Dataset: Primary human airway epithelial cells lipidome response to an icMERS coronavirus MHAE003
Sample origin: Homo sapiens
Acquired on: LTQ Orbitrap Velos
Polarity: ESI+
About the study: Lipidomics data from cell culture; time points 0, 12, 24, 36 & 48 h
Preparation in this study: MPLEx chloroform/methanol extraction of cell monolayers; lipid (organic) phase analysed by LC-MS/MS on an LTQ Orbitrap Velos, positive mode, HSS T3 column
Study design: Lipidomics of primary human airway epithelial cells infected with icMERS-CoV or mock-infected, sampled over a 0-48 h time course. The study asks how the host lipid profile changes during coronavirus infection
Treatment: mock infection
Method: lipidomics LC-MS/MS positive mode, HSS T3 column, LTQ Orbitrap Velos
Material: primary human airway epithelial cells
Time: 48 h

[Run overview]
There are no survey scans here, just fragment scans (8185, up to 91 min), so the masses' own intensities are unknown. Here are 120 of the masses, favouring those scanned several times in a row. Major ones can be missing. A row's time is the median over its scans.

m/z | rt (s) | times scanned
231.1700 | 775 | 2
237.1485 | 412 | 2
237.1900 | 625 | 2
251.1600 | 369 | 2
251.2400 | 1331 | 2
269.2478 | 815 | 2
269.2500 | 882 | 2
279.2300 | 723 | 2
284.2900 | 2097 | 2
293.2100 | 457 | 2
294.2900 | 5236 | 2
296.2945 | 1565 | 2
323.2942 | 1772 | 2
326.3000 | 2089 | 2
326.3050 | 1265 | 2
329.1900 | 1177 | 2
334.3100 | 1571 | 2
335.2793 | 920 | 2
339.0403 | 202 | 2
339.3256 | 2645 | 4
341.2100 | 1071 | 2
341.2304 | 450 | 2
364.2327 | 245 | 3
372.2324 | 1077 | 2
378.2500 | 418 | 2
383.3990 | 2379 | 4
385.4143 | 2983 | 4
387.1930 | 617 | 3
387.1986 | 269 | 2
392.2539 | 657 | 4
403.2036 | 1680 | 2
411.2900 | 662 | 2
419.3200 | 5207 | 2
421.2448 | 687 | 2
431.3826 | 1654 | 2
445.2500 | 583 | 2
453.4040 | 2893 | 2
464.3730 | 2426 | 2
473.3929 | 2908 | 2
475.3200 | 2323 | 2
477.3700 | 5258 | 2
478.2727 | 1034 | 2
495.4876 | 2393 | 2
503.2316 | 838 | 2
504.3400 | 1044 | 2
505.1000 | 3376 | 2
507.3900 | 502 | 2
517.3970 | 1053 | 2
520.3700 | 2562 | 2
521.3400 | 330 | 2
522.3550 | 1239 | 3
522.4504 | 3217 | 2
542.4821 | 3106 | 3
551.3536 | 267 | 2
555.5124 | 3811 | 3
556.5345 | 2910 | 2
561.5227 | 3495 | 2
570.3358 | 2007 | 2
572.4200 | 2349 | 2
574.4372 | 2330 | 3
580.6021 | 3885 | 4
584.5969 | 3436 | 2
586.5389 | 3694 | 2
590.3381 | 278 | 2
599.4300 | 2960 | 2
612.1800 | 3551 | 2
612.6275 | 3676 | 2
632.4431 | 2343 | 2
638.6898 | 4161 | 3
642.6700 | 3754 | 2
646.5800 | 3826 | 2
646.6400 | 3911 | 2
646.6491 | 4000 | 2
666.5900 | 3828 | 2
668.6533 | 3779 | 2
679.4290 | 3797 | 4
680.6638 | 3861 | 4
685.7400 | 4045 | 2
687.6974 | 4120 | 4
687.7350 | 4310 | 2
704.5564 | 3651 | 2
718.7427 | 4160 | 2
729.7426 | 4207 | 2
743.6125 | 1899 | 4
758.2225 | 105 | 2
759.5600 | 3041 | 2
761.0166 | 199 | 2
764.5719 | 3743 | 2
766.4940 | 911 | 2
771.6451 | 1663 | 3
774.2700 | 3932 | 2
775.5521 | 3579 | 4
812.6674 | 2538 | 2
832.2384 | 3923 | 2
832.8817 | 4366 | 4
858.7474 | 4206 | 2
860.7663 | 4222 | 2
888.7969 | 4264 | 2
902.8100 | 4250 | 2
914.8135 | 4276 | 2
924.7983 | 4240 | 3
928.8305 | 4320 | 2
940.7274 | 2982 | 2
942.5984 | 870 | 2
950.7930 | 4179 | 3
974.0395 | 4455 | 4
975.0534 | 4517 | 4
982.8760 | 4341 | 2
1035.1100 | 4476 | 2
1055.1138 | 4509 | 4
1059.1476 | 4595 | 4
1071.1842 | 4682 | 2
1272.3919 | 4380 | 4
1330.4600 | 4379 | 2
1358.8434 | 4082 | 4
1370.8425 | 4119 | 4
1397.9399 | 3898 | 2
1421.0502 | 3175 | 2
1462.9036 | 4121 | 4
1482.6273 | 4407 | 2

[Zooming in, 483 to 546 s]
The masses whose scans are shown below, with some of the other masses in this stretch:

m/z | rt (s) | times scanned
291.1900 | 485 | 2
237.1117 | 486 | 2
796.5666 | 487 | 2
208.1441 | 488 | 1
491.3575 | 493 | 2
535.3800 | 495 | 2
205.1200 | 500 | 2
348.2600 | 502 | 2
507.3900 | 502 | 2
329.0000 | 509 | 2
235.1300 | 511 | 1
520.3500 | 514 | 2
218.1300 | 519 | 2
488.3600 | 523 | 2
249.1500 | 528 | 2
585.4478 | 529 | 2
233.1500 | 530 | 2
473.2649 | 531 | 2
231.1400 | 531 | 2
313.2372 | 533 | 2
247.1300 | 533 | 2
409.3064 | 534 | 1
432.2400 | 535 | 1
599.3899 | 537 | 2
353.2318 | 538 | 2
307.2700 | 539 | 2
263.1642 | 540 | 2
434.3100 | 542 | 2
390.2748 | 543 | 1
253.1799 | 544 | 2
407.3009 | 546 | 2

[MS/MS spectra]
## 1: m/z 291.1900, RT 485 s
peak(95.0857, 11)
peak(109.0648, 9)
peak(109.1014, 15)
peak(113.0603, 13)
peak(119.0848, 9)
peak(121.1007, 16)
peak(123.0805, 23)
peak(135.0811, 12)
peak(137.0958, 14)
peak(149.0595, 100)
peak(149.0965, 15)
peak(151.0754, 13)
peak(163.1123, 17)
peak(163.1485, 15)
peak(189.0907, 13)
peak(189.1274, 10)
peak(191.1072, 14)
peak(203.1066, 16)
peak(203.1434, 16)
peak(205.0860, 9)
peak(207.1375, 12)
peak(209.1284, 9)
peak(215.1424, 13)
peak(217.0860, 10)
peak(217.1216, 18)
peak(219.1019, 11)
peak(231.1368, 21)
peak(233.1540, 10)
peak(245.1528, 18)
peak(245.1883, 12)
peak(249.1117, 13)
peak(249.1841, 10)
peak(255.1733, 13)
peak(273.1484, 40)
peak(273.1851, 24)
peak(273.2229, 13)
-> Small ions: 163.1485 C12H19+, 121.1007 C9H13+, 119.0848 C9H11+, 109.1014 C8H13+, 95.0857 C7H11+. No formula scored well. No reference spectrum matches.

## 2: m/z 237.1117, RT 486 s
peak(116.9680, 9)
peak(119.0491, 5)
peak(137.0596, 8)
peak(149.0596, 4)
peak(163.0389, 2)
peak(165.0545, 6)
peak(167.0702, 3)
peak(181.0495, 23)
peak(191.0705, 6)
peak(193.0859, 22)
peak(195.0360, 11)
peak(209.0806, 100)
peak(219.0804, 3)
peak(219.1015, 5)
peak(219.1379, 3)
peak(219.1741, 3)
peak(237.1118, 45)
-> Ion C13H17O4+, likely [M+H]+ of C13H16O4; structure open.
Assigned peaks: m/z 119.0491 C8H7O+ | m/z 137.0596 C8H9O2+ | m/z 149.0596 C9H9O2+ loss of C4H8O2 | m/z 165.0545 C9H9O3+ loss of C4H8O | m/z 181.0495 C9H9O4+ loss of C4H8 | m/z 191.0705 C11H11O3+ loss of C2H6O | m/z 193.0859 C11H13O3+ loss of C2H4O | m/z 209.0806 C11H13O4+ loss of C2H4 | m/z 219.1015 C13H15O3+ loss of H2O | m/z 237.1118 C13H17O4+ (precursor)

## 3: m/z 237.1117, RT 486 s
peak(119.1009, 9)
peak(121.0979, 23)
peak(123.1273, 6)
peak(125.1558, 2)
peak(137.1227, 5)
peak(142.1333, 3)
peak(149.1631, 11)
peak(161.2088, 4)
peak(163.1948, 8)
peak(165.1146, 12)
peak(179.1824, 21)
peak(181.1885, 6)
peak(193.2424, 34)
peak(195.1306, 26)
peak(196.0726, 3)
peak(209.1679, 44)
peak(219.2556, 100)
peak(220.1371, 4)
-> Composition C13H17O4+; not identified further. A better scan would help confirm this. Some main peaks are unassigned, so the spectrum may be mixed.

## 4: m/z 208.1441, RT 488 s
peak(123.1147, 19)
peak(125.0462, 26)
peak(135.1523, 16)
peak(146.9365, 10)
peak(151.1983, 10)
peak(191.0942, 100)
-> Ion formula probably C11H18N3O+. A better scan would help confirm this. Some main peaks are unassigned, so the spectrum may be mixed.

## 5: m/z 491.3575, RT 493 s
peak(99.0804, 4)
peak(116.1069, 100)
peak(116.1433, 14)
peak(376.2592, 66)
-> Small ions: 116.1433 C7H18N+. Formula candidates: C27H47N4O4+, score 0.12. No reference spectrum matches.

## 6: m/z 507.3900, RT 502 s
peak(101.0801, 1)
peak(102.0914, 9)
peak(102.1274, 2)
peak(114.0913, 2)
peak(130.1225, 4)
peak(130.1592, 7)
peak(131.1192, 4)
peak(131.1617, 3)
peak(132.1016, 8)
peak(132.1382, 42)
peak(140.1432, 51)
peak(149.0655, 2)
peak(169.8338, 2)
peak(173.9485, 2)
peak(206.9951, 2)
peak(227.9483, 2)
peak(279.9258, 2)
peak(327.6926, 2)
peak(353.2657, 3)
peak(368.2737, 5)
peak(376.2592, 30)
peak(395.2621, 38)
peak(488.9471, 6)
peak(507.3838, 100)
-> Small ions: 140.1432 C9H18N+, 132.1382 C7H18NO+, 130.1592 C8H20N+. No formula scored well. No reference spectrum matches.

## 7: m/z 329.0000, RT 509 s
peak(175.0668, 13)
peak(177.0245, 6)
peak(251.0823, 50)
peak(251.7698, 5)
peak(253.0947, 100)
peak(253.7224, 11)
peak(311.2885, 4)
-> Composition C10H14KN2O4S2+; not identified further. A better scan would help confirm this. Some main peaks are unassigned, so the spectrum may be mixed.

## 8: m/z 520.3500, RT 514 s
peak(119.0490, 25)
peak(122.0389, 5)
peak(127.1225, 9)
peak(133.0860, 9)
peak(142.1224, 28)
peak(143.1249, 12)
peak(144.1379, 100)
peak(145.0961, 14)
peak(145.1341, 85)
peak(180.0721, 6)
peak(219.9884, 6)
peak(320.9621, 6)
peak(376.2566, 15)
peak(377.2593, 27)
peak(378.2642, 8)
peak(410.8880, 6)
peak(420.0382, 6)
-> Small ions: 145.1341 C7H17N2O+, 145.0961 C6H13N2O2+, 127.1225 C7H15N2+. No formula scored well. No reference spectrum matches.

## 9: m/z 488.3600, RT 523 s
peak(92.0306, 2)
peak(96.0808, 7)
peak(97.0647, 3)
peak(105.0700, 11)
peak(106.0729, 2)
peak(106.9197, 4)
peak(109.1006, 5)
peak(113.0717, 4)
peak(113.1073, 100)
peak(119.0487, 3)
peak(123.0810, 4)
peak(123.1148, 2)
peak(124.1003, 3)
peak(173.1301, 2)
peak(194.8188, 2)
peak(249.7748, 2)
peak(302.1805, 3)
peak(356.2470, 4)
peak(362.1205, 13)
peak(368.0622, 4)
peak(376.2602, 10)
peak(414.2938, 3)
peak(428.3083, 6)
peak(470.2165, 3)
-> Small ions: 113.1073 C6H13N2+, 105.0700 C8H9+, 96.0808 C6H10N+. No formula scored well. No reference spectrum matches.

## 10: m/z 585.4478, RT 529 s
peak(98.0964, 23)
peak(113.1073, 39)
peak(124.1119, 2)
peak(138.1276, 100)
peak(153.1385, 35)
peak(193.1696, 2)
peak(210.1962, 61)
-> Small ions: 153.1385 C9H17N2+, 138.1276 C9H16N+, 113.1073 C6H13N2+, 98.0964 C6H12N+. No formula scored well. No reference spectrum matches.

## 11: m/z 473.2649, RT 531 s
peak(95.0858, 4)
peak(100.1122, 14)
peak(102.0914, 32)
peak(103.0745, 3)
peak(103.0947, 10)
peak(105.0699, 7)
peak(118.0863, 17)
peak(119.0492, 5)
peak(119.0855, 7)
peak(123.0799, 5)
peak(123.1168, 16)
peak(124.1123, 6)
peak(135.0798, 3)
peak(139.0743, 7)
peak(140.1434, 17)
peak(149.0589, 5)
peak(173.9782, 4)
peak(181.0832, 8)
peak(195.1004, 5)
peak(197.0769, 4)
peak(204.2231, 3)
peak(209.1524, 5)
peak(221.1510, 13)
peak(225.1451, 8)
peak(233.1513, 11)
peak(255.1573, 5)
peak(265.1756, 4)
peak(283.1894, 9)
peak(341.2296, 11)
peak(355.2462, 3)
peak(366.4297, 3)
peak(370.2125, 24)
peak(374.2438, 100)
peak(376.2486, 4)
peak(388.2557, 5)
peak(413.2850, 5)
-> Small ions: 140.1434 C9H18N+, 124.1123 C8H14N+, 123.1168 C9H15+, 119.0855 C9H11+, 118.0863 C5H12NO2+, 105.0699 C8H9+, 100.1122 C6H14N+. No formula scored well. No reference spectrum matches.

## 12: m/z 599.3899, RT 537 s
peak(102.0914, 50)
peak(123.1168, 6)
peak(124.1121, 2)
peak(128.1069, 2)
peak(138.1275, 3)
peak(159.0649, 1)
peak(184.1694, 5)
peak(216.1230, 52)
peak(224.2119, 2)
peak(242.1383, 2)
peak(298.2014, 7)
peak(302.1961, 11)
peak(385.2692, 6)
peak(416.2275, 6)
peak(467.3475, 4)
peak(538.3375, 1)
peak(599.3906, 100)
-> Small ions: 138.1275 C9H16N+, 123.1168 C9H15+. Formula candidates: C31H55N2O9+, score 0.09. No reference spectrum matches.

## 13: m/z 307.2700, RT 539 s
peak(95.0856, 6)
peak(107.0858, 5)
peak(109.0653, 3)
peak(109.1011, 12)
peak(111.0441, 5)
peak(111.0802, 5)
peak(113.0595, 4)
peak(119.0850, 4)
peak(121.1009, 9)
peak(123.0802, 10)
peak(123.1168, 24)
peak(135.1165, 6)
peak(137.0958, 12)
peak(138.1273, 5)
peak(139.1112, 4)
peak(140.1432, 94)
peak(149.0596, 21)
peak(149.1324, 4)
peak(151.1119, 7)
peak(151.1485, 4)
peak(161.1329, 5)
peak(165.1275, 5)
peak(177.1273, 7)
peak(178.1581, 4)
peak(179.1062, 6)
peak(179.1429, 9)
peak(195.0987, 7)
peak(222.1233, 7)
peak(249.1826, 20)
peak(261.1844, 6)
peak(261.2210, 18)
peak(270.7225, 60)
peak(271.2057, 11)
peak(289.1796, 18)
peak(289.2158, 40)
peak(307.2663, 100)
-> Small ions: 140.1432 C9H18N+, 95.0856 C7H11+. No formula scored well. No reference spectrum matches.

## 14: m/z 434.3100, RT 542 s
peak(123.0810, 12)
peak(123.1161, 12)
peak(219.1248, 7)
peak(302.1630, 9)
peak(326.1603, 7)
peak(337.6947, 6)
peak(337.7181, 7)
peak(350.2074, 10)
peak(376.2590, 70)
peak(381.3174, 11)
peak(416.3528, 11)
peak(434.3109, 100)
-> Small ions: 123.1161 C9H15+, 123.0810 C8H11O+. No formula scored well. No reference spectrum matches.

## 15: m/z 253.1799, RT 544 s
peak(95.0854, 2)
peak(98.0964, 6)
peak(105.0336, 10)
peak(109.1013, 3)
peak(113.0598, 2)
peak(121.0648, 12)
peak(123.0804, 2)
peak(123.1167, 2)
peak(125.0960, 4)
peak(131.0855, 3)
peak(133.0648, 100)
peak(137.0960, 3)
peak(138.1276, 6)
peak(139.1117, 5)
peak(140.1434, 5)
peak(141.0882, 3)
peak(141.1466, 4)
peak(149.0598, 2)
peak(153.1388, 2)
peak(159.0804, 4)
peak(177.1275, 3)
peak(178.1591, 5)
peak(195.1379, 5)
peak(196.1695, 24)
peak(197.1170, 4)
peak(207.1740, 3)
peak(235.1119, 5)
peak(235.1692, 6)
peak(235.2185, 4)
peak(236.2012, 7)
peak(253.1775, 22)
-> Ion formula probably C15H25O3+. This spectrum alone may not be enough to confirm it.
Assigned peaks: m/z 105.0336 C7H5O+ | m/z 121.0648 C8H9O+ | m/z 133.0648 C9H9O+ | m/z 139.1117 C9H15O+ | m/z 195.1379 C12H19O2+ loss of C3H6O | m/z 197.1170 C11H17O3+ loss of C4H8 | m/z 235.1692 C15H23O2+ loss of H2O | m/z 253.1775 C15H25O3+ (precursor)

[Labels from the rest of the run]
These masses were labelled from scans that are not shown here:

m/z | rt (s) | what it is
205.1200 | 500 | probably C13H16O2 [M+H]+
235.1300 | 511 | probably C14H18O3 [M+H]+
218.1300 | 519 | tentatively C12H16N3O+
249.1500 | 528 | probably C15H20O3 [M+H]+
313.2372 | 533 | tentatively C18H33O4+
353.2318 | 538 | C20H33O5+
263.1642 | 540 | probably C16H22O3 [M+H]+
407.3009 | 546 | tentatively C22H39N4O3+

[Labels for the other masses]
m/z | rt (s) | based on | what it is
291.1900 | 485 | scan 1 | unknown
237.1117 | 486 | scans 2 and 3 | probably C13H16O4 [M+H]+
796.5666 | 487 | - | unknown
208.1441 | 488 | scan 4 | tentatively C11H18N3O+ (the spectrum may be mixed)
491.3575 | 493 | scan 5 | unknown
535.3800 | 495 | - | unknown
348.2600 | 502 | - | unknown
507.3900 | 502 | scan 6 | unknown
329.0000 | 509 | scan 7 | probably C10H14KN2O4S2+ (the spectrum may be mixed)
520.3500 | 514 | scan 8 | unknown
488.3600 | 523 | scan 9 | unknown
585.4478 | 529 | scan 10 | unknown
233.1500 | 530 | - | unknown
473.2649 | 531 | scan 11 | unknown
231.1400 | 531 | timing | probably [M+H-H2O]+ of the molecule that gives 249.1500 (C15H20O3)
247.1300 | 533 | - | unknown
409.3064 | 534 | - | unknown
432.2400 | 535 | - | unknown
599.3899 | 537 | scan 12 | unknown
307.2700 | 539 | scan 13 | unknown
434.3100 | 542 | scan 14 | unknown
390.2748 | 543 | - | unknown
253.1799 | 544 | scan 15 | tentatively C15H25O3+

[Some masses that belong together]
- At 528 s, 2 masses probably come from one molecule, C15H20O3: 249.1500 [M+H]+ and 231.1400 [M+H-H2O]+.